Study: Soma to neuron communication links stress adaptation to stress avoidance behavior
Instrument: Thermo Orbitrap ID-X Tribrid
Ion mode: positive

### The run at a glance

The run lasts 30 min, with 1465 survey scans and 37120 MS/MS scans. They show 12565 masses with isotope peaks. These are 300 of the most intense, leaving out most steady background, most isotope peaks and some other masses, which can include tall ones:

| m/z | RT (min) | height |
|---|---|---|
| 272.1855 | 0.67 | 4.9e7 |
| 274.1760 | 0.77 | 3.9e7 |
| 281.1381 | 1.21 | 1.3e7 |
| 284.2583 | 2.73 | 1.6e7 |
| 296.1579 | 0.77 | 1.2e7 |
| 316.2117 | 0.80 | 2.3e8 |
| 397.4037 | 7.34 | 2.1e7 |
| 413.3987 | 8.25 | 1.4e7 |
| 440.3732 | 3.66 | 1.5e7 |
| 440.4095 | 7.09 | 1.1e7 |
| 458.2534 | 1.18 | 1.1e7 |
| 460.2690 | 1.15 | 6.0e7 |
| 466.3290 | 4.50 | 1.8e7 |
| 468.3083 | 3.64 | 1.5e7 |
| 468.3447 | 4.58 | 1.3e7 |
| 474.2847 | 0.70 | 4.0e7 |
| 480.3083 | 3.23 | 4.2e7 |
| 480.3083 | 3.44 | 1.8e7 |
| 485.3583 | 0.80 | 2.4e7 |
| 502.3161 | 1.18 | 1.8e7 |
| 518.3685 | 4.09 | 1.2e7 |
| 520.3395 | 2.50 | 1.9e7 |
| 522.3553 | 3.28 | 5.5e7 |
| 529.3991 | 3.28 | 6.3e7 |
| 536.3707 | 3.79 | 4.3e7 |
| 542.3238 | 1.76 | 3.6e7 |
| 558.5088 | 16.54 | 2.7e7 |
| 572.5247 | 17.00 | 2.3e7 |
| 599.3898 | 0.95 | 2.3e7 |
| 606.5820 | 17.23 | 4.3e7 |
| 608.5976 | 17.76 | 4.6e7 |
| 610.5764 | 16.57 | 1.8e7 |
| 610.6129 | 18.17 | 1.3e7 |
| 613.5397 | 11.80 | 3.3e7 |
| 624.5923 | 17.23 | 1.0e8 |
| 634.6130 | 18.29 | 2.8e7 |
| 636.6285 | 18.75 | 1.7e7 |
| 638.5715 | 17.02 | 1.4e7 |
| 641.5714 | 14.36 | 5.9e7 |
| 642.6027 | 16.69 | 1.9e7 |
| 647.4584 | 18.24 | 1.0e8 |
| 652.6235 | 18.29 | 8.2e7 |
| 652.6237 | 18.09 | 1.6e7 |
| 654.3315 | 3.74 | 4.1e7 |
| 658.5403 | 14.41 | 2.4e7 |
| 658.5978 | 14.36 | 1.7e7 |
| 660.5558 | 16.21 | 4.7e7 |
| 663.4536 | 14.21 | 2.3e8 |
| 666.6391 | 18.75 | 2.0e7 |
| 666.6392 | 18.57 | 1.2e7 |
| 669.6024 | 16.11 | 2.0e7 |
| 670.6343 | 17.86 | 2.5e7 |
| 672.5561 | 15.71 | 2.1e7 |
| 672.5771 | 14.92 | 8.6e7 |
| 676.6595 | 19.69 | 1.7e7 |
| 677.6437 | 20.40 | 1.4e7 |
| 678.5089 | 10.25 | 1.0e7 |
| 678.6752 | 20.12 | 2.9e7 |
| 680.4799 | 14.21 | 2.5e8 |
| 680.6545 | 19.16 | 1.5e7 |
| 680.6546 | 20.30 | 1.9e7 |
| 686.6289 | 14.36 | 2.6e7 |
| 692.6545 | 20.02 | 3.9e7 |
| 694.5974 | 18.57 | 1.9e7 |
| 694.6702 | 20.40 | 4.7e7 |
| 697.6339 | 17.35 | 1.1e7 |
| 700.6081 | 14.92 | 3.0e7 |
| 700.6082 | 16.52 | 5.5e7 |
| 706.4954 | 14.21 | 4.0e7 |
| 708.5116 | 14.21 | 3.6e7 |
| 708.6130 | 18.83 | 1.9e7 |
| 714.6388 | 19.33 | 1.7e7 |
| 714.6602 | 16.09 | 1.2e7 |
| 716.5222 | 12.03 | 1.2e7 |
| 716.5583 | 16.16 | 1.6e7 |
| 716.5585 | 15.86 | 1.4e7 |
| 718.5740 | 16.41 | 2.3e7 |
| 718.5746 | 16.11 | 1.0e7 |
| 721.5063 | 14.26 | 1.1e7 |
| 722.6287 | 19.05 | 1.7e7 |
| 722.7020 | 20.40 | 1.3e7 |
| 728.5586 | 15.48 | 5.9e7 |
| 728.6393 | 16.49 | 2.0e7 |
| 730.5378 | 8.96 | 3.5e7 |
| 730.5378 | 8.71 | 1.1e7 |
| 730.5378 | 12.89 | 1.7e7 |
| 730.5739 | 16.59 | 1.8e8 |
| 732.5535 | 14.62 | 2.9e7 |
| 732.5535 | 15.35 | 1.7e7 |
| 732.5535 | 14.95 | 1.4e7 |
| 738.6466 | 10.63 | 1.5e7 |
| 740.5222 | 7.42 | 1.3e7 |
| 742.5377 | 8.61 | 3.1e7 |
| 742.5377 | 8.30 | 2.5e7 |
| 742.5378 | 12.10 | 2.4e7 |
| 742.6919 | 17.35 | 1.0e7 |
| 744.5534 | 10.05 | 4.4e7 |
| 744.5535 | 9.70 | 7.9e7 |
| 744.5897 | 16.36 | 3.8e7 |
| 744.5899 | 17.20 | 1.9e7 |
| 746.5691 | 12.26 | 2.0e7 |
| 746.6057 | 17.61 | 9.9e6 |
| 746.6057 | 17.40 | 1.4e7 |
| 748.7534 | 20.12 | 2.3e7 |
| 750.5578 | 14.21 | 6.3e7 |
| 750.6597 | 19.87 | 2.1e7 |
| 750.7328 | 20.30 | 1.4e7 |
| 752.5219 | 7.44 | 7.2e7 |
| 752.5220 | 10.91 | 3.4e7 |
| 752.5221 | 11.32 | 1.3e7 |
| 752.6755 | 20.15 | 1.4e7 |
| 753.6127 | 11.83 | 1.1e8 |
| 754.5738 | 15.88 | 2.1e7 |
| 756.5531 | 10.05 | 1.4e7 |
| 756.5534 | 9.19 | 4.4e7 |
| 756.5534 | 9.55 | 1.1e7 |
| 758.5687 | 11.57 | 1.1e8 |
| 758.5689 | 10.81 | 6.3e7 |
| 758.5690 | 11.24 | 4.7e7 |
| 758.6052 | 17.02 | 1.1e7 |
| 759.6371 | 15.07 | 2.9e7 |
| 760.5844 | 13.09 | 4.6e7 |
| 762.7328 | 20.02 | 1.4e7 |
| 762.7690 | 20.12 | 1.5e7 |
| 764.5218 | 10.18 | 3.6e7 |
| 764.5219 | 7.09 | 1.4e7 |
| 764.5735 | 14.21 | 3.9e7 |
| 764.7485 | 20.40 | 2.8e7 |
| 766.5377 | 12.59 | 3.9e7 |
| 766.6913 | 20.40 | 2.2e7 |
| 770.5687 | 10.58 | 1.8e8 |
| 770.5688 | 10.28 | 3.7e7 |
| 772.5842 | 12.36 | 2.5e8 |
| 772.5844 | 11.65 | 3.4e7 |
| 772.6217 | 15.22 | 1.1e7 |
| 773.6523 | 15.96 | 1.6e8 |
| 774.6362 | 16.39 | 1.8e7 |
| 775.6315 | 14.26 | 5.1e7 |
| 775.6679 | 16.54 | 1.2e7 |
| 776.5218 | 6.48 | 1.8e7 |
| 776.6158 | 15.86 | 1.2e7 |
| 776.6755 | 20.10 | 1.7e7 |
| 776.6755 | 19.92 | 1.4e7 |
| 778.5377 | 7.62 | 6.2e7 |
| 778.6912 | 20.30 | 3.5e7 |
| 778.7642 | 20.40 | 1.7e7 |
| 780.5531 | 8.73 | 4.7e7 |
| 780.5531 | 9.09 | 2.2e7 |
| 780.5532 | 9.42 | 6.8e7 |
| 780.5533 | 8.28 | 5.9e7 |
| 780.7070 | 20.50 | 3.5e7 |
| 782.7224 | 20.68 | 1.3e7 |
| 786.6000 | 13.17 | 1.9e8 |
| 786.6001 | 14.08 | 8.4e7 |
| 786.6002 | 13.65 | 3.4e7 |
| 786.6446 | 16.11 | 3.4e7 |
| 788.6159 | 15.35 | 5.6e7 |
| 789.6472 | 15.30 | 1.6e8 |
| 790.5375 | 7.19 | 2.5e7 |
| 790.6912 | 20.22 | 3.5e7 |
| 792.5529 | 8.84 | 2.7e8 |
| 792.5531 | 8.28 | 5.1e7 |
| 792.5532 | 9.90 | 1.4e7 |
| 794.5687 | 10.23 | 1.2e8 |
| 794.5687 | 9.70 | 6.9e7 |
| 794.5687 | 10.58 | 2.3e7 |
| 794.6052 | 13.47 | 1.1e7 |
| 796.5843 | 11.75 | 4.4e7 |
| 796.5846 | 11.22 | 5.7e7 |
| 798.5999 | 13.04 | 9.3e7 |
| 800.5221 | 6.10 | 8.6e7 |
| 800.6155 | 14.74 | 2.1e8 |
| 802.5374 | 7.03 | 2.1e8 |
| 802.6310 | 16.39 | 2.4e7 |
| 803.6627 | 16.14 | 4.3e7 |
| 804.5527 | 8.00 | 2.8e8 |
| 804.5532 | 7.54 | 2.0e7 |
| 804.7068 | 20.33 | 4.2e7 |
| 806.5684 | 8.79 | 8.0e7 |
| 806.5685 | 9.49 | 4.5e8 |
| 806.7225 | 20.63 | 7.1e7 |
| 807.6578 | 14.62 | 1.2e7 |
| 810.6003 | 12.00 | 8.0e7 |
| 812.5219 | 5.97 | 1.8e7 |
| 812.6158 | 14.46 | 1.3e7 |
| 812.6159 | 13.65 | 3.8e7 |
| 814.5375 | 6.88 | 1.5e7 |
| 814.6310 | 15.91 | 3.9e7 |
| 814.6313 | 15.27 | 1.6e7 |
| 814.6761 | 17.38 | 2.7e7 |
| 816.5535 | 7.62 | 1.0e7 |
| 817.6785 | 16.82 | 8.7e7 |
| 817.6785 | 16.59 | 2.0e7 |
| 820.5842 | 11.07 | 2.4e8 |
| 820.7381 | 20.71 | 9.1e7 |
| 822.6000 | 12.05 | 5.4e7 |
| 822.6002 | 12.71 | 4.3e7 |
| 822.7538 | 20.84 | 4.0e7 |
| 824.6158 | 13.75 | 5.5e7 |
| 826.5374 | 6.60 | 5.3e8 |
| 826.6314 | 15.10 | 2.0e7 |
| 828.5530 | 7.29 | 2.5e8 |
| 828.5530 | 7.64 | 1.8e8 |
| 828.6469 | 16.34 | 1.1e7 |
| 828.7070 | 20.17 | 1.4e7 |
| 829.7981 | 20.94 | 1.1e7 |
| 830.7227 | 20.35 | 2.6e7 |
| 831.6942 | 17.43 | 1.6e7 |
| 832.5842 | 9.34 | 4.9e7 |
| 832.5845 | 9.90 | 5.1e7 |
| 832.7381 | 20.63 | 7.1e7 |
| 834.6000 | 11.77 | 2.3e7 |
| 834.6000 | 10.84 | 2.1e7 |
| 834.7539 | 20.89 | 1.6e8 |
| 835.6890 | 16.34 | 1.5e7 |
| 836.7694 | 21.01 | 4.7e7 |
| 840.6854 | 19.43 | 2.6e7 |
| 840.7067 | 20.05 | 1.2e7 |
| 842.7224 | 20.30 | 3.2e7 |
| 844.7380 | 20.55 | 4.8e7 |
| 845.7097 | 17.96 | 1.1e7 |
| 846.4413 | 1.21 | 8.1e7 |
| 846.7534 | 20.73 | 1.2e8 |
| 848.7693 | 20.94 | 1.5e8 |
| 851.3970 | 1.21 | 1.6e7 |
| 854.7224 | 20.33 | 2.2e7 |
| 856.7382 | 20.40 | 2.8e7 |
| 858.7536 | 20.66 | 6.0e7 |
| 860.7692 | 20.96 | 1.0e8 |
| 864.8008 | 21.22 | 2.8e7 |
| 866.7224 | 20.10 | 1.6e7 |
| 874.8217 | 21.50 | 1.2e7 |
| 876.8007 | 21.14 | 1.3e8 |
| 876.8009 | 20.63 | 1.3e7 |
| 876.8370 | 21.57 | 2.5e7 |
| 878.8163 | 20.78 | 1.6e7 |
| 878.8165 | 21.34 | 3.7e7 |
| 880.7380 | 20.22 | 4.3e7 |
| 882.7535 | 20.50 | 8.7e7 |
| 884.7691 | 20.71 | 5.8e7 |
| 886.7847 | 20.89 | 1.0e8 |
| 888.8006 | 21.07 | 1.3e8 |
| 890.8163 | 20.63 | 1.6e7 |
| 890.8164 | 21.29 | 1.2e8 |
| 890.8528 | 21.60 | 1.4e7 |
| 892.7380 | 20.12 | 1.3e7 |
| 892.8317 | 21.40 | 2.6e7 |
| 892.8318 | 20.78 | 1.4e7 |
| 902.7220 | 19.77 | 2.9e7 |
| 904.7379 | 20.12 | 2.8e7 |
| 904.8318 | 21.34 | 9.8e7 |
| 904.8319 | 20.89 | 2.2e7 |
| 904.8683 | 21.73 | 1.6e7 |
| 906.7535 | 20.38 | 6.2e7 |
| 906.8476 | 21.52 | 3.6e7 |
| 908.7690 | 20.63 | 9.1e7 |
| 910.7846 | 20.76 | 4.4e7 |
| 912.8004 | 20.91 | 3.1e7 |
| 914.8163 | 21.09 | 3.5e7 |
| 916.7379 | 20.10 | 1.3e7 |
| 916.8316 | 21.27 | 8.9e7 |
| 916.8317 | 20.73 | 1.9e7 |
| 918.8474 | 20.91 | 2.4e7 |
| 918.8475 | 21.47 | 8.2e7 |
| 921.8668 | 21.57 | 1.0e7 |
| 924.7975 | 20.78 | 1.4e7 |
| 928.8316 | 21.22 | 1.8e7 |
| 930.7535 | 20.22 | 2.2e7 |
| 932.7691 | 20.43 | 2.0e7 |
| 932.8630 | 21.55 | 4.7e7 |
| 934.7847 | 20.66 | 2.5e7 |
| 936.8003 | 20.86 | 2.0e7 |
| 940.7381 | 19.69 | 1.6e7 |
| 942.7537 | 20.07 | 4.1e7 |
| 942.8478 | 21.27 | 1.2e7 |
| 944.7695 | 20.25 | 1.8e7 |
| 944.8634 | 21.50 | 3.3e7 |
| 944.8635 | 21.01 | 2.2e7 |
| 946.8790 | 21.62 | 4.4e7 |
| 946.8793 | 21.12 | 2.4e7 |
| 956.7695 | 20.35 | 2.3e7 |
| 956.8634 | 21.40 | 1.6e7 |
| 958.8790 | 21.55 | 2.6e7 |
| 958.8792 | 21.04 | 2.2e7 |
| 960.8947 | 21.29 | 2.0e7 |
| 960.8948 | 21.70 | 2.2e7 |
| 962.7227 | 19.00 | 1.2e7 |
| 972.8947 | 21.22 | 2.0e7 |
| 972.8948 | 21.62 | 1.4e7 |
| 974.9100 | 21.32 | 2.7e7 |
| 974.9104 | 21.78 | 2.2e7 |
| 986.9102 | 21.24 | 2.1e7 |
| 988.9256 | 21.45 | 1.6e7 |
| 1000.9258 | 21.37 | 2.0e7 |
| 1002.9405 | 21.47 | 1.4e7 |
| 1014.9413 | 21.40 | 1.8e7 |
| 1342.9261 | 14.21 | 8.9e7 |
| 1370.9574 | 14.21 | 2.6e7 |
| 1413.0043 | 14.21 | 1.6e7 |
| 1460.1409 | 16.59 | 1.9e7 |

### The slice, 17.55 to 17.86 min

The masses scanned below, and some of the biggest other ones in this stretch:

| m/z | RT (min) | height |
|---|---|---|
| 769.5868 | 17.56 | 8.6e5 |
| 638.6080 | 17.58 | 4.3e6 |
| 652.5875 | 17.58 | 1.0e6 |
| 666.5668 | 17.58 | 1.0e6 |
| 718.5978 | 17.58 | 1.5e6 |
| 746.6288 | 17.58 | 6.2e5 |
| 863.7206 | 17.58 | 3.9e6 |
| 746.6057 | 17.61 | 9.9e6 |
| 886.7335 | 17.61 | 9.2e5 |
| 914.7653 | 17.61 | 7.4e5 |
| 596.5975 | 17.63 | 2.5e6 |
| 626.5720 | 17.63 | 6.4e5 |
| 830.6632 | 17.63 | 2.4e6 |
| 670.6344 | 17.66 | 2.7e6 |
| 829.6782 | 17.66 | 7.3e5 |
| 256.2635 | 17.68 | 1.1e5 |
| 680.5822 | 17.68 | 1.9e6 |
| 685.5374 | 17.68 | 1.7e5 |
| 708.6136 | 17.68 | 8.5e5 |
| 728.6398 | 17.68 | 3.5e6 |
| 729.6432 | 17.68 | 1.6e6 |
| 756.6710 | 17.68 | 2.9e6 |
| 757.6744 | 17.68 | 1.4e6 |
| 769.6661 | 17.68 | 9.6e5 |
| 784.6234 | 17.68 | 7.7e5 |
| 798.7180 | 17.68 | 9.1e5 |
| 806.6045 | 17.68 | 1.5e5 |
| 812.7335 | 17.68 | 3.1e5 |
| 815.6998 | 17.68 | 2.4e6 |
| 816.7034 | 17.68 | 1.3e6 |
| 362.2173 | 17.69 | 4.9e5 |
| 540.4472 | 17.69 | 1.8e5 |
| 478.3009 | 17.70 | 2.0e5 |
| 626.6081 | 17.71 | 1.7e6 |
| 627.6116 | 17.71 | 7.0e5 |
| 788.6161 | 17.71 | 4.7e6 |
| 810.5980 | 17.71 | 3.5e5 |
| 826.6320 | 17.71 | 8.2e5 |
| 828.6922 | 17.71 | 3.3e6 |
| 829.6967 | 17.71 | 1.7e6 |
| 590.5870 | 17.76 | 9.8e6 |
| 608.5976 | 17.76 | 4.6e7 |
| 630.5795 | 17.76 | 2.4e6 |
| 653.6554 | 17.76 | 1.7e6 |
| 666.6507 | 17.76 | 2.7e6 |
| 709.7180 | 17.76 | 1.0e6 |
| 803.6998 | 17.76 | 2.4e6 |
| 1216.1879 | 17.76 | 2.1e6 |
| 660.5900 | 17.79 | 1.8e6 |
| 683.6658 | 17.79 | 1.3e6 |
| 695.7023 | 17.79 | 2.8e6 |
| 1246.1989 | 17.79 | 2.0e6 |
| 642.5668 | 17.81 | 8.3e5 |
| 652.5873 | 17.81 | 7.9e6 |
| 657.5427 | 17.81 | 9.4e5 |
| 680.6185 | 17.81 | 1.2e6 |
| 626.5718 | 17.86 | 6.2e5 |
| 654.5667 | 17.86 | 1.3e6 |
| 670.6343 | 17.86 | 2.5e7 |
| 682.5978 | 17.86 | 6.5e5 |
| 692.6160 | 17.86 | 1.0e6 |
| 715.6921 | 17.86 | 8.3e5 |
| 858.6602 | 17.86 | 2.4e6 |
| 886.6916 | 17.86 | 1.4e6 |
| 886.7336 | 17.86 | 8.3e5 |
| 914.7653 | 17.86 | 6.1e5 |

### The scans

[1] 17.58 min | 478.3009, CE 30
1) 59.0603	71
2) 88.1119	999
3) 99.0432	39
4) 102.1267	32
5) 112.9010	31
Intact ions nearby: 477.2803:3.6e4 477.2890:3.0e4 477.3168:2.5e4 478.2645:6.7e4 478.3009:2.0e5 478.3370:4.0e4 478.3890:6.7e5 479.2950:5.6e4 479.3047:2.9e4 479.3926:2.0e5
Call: Low-mass fragments fit 88.1119 C5H14N+, 59.0603 C2H7N2+. The spectrum may be mixed.

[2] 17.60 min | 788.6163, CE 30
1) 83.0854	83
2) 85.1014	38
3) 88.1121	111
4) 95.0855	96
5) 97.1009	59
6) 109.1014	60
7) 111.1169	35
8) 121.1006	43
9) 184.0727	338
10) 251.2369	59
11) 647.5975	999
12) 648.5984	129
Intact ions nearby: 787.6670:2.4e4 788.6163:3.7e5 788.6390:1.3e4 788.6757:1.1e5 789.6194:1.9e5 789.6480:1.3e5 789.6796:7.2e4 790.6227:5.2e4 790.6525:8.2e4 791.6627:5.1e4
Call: The ion is C44H87NO8P+. Estimated probability 1.00. Likely class: Glycerophospholipids.
Peak assignments:
- 647.5975 = C42H79O4+ loss of C2H8NO4P
- 251.2369 = C17H31O+
- 184.0727 = C5H15NO4P+
- 121.1006 = C9H13+
- 109.1014 = C8H13+
- 97.1009 = C7H13+
- 95.0855 = C7H11+
- 88.1121 = C5H14N+
- 83.0854 = C6H11+

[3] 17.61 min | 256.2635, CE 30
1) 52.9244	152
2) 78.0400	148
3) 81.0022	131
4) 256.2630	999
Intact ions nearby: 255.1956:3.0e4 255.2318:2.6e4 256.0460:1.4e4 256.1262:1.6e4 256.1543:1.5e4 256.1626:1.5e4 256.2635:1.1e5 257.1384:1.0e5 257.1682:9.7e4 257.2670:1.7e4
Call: Ion formula probably C16H34NO+.

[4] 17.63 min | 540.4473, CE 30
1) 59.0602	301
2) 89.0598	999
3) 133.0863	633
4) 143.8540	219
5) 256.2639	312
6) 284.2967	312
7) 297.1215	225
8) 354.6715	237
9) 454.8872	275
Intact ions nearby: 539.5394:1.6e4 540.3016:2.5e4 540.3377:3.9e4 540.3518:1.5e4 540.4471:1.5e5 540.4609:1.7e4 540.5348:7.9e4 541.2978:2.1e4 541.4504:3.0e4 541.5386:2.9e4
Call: The ion is C28H62NO8+. Estimated probability 0.95. Likely class: Organooxygen compounds. This scan alone may not settle the call. The spectrum may be mixed.
Peak assignments:
- 256.2639 = C16H34NO+

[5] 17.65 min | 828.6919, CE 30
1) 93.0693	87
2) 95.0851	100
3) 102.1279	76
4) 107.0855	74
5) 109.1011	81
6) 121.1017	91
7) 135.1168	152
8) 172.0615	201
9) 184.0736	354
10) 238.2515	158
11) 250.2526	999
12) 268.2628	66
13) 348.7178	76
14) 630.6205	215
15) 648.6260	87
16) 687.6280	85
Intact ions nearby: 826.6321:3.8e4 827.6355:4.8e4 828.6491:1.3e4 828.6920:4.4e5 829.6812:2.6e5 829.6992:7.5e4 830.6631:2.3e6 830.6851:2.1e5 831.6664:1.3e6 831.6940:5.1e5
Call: Low-mass fragments fit 172.0615 C8H6N5+, 135.1168 C10H15+, 109.1011 C8H13+, 107.0855 C8H11+, 102.1279 C6H16N+, 95.0851 C7H11+, 93.0693 C7H9+.

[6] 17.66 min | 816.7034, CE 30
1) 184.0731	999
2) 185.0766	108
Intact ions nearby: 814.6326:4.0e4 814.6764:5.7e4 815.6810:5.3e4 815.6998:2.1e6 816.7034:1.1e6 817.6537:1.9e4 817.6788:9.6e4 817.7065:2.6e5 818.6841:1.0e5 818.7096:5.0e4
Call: Probably SM 42:1;O2, C47H95N2O6P, as [M+H]+. The selected precursor is its M+1 isotope peak. Estimated probability 0.82.

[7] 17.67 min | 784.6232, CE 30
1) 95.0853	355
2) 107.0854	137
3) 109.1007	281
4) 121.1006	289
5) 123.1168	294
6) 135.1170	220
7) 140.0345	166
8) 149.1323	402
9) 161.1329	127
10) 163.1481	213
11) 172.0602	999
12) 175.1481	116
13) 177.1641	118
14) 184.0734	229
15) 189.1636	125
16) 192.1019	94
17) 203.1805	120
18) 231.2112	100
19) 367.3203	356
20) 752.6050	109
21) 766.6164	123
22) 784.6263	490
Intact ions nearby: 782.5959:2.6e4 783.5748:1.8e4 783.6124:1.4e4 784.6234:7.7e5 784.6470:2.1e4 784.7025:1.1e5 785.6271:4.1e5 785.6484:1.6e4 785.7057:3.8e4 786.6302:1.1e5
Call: Low-mass fragments fit 172.0602 C7H10NO4+, 163.1481 C12H19+, 149.1323 C11H17+, 135.1170 C10H15+, 123.1168 C9H15+, 121.1006 C9H13+, 109.1007 C8H13+, 107.0854 C8H11+, 95.0853 C7H11+.

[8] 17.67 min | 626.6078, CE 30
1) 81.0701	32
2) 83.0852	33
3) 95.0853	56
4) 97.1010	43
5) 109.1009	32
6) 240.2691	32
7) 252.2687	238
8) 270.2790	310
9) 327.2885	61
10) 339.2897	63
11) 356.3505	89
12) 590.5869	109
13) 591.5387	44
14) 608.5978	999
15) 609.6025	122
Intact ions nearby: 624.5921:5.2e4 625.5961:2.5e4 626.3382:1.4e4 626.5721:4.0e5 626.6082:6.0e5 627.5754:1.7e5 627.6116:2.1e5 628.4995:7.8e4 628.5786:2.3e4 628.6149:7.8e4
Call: A weak lead: Cer 39:0;O3, C39H79NO4, [M+H]+. Estimated probability 0.56.
Peak assignments:
- 608.5978 = C39H78NO3+ loss of H2O
- 590.5869 = C39H76NO2+ loss of 2 H2O
- 356.3505 = C22H46NO2+
- 327.2885 = C20H39O3+
- 270.2790 = C17H36NO+
- 252.2687 = C17H34N+
- 97.1010 = C7H13+
- 95.0853 = C7H11+

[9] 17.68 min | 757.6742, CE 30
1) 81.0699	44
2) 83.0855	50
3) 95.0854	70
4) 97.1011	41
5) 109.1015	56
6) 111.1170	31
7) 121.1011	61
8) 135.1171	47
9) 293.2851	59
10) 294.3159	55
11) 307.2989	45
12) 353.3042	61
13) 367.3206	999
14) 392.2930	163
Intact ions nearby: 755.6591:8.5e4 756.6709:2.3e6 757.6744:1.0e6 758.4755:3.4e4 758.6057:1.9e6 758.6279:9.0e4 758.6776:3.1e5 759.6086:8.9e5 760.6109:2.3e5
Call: Ion formula probably C45H90NO7+. The selected precursor is its M+1 isotope peak. Estimated probability 0.69.

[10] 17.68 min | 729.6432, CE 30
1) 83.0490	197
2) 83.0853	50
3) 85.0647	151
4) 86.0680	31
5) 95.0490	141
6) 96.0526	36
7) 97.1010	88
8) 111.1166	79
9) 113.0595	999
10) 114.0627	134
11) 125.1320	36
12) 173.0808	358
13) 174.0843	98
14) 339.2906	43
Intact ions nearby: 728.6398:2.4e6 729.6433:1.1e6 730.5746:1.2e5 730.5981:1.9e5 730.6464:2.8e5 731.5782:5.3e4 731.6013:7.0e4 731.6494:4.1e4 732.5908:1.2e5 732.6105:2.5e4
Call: Ion formula probably C43H86NO7+. The selected precursor is its M+1 isotope peak. Estimated probability 0.79.

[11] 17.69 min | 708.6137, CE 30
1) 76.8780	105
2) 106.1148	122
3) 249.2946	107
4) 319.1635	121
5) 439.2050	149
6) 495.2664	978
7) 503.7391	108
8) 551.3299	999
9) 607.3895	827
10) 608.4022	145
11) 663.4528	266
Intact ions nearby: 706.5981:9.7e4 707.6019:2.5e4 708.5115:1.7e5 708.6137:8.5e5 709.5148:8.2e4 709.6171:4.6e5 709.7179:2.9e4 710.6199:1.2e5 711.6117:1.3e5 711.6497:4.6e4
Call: Ion formula probably C43H82NO6+. This spectrum alone may not be enough to confirm it. Some main peaks are unassigned, so the spectrum may be mixed.

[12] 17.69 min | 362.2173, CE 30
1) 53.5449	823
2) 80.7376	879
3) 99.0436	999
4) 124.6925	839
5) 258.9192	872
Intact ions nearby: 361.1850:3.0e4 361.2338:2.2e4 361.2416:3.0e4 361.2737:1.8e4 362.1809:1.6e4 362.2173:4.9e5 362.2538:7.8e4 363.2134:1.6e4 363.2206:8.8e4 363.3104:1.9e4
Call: The ion is C17H32NO7+. This scan alone may not settle the call. Some main peaks are unassigned, so the spectrum may be mixed.

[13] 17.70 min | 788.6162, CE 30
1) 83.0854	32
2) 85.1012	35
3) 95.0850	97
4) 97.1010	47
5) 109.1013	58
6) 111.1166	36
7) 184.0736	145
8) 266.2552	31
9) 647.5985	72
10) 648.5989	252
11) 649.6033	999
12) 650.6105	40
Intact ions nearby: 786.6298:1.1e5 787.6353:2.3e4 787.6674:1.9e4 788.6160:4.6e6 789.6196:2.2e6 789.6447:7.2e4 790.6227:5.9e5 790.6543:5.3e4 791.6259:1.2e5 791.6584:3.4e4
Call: The ion is C44H87NO8P+. Estimated probability 0.91. Likely class: Glycerophospholipids.
Peak assignments:
- 184.0736 = C5H15NO4P+
- 109.1013 = C8H13+
- 97.1010 = C7H13+
- 95.0850 = C7H11+

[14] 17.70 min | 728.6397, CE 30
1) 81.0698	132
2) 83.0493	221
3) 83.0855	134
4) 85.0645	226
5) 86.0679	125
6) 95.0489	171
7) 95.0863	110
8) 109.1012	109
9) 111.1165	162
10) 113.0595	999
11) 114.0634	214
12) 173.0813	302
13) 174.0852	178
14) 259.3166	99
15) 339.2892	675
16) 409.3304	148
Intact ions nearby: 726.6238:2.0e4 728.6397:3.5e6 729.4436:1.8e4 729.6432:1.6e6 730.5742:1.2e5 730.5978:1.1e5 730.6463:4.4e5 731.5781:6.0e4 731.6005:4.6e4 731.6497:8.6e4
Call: Ion formula probably C43H86NO7+. This scan alone may not settle the call. Estimated probability 0.79.
Peak assignments:
- 339.2892 = C21H39O3+
- 173.0813 = C8H13O4+
- 113.0595 = C6H9O2+
- 111.1165 = C8H15+
- 109.1012 = C8H13+
- 95.0863 = C7H11+
- 95.0489 = C6H7O+
- 85.0645 = C5H9O+
- 83.0855 = C6H11+
- 83.0493 = C5H7O+
- 81.0698 = C6H9+

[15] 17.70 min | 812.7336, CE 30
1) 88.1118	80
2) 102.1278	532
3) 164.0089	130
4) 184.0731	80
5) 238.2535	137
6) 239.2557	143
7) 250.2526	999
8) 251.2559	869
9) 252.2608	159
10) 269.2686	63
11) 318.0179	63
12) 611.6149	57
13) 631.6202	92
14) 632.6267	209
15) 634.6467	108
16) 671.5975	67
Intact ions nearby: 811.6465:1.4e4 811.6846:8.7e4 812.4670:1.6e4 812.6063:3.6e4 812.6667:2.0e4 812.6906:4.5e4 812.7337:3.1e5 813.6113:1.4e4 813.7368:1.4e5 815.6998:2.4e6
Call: Low-mass fragments fit 102.1278 C6H16N+, 88.1118 C5H14N+.

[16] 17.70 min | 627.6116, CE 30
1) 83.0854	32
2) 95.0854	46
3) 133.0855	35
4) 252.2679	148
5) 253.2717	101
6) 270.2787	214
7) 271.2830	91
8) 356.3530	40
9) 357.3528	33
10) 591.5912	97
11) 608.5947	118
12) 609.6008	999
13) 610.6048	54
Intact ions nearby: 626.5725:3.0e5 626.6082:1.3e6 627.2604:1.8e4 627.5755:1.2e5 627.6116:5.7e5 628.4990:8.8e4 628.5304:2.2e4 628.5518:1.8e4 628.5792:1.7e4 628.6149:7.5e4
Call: The ion is C39H80NO4+. The selected precursor is its M+1 isotope peak.

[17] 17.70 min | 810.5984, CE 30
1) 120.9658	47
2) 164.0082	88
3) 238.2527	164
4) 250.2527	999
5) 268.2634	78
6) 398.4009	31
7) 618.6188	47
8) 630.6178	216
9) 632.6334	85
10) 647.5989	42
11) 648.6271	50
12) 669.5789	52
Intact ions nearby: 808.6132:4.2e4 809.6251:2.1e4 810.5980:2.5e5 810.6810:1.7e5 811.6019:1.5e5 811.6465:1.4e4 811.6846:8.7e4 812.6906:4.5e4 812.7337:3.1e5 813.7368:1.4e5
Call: Probably PE 39:1, C44H86NO8P, as [M+Na]+. This ion alone may not settle the call. Estimated probability 0.85.
Peak assignments:
- 669.5789 = C42H78NaO4+ loss of C2H8NO4P
- 648.6271 = C42H82NO3+ loss of C2H4NaO5P
- 632.6334 = C42H82NO2+ loss of C2H4NaO6P
- 630.6178 = C42H80NO2+ loss of C2H6NaO6P
- 268.2634 = C17H34NO+
- 250.2527 = C17H32N+
- 238.2527 = C16H32N+
- 164.0082 = C2H8NNaO4P+

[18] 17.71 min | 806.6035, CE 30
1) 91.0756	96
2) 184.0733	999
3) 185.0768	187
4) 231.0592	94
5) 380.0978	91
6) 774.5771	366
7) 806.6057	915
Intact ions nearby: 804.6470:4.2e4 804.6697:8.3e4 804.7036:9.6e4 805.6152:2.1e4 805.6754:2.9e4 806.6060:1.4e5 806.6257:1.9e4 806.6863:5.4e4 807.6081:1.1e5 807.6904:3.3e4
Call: Neutral losses: CH4O to 774.5771. Low-mass fragments fit 91.0756 C4H11O2+.

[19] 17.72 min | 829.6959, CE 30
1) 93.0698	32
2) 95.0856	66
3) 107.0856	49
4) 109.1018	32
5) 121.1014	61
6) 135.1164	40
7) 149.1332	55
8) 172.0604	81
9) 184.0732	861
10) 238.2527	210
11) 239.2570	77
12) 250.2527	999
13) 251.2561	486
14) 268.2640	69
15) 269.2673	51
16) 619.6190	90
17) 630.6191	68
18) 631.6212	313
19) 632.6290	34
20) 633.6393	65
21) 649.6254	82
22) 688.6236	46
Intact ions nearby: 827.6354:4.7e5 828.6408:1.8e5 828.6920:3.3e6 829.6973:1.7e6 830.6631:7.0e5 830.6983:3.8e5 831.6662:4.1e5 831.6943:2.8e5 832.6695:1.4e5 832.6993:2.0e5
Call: Low-mass fragments fit 172.0604 C7H10NO4+, 95.0856 C7H11+.

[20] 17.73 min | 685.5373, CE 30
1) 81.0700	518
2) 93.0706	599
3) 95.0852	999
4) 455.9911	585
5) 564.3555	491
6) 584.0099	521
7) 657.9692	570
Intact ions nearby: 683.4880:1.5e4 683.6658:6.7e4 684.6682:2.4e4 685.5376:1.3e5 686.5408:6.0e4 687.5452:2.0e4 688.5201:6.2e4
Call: The ion is C41H74NaO6+. This ion alone may not settle the call.

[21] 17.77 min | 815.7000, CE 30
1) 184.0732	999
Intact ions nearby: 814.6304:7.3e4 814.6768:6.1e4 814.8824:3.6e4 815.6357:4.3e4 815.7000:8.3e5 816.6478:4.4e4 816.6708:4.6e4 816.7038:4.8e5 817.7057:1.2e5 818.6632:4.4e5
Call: Ion C47H96N2O6P+, likely [M+H]+ of C47H95N2O6P; structure open. Estimated probability 0.95. Likely class: Sphingolipids.
Peak assignments:
- 184.0732 = C5H15NO4P+

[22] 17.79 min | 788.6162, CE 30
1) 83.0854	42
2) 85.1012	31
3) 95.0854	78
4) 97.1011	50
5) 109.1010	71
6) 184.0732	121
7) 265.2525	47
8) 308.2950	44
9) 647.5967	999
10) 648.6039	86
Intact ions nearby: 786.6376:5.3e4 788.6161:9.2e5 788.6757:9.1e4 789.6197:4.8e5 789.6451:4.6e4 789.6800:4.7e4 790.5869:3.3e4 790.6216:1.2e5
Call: The ion is C44H87NO8P+. Estimated probability 1.00. Likely class: Glycerophospholipids.
Peak assignments:
- 648.6039 = C38H83NO4P+ loss of C6H4O4
- 647.5967 = C42H79O4+ loss of C2H8NO4P
- 308.2950 = C20H38NO+
- 265.2525 = C18H33O+
- 184.0732 = C5H15NO4P+
- 109.1010 = C8H13+
- 97.1011 = C7H13+
- 95.0854 = C7H11+
- 83.0854 = C6H11+

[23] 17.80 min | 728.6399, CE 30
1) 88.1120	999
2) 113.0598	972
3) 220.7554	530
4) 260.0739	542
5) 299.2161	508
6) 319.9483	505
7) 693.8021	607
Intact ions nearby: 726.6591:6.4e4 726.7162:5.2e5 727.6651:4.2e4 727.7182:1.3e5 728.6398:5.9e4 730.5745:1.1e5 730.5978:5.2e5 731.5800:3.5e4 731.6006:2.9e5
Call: Ion formula probably C43H86NO7+. This scan alone may not settle the call. Some main peaks are unassigned, so the spectrum may be mixed.

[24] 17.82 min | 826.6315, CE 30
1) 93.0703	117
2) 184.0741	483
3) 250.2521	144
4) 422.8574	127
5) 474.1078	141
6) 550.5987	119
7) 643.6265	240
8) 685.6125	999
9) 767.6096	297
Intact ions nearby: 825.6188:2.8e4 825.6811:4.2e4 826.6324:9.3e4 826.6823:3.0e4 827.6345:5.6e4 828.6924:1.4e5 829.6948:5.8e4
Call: The ion is C47H89NO8P+. Estimated probability 0.95. Likely class: Glycerophospholipids. This scan alone may not settle the call.
Peak assignments:
- 685.6125 = C45H81O4+ loss of C2H8NO4P
- 643.6265 = C43H81NO2+•
- 250.2521 = C17H32N+
- 93.0703 = C7H9+

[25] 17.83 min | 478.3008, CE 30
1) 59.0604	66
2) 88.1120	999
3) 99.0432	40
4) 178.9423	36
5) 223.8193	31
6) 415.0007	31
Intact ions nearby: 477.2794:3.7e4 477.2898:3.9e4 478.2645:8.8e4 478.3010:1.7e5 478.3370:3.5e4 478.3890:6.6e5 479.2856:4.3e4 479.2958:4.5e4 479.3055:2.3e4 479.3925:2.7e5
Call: Low-mass fragments fit 88.1120 C5H14N+, 59.0604 C2H7N2+. The spectrum may be mixed.

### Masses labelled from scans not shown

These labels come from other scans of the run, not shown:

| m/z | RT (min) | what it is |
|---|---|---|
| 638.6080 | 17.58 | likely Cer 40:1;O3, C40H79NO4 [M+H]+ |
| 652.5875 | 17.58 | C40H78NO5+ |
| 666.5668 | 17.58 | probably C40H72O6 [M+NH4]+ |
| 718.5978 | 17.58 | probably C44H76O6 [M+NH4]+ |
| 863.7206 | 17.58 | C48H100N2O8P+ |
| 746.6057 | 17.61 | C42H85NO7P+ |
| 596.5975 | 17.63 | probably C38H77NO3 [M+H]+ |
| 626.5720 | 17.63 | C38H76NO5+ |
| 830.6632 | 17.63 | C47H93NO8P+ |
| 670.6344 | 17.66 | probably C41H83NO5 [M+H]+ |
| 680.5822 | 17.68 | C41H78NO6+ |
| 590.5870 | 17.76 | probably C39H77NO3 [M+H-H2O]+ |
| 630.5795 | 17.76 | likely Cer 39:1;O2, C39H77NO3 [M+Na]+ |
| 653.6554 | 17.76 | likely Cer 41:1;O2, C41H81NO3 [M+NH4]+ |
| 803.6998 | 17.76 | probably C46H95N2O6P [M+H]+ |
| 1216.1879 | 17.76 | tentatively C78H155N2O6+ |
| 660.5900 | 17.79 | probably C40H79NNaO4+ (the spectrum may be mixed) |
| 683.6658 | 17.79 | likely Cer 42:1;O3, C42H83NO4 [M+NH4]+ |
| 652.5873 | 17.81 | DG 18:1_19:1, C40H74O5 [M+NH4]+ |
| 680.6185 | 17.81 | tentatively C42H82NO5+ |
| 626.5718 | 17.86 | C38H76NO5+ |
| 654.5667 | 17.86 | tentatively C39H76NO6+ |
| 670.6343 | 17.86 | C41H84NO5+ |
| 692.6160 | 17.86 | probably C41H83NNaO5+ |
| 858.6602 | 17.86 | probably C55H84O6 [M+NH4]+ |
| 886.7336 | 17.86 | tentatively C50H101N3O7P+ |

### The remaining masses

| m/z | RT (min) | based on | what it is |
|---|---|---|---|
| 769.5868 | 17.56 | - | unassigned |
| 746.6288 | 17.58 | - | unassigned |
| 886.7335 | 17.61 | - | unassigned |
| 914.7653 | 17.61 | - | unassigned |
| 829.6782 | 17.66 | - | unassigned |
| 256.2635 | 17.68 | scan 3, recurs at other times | tentatively C16H34NO+ (perhaps background, or a peak's tail) |
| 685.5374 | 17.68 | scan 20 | probably C41H74NaO6+ |
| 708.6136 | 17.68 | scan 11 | tentatively C43H82NO6+ (the spectrum may be mixed) |
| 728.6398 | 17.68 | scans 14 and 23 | tentatively C43H86NO7+ |
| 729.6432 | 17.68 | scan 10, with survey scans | probably an isotope peak of 728.6398 |
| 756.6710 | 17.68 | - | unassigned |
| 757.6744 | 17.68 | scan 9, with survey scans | probably an isotope peak of 756.6710 |
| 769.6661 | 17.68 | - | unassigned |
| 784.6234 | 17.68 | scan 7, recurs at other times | unassigned (perhaps background, or a peak's tail) |
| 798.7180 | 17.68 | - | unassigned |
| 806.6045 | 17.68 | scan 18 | unassigned |
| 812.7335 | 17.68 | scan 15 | unassigned |
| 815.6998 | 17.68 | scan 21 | probably C47H95N2O6P [M+H]+ |
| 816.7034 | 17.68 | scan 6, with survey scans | probably an isotope peak of 815.6998 |
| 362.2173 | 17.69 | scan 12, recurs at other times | probably C17H32NO7+ (the spectrum may be mixed) (perhaps background, or a peak's tail) |
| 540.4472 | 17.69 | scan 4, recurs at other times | probably C28H62NO8+ (the spectrum may be mixed) (perhaps background, or a peak's tail) |
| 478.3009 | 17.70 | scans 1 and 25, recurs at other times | unassigned (perhaps background, or a peak's tail) |
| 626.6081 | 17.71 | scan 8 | tentatively Cer 39:0;O3, C39H79NO4 [M+H]+ |
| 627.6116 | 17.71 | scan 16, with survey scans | probably an isotope peak of 626.6081 |
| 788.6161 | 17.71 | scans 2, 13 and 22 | C44H87NO8P+ |
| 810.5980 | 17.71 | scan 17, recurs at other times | likely PE 39:1, C44H86NO8P [M+Na]+ (perhaps background, or a peak's tail) |
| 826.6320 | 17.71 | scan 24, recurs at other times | probably C47H89NO8P+ (perhaps background, or a peak's tail) |
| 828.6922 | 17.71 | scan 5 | unassigned |
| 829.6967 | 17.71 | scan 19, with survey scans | probably an isotope peak of 828.6922 |
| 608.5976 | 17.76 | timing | probably [M+H]+ of the molecule that gives 630.5795 (likely Cer 39:1;O2) |
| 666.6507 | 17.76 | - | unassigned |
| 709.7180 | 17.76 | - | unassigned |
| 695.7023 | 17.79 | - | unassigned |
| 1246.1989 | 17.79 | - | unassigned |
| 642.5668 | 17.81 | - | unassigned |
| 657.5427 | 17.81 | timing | probably [M+Na]+ of the molecule that gives 652.5873 (DG 18:1_19:1) |
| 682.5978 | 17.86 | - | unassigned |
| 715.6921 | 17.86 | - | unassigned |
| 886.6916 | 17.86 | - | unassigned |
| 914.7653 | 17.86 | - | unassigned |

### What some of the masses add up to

- At 17.76 min, 2 masses probably come from one molecule, likely Cer 39:1;O2 (C39H77NO3): 630.5795 [M+Na]+ and 608.5976 [M+H]+.
- At 17.81 min, 2 masses probably come from one molecule, DG 18:1_19:1 (C40H74O5): 652.5873 [M+NH4]+ and 657.5427 [M+Na]+.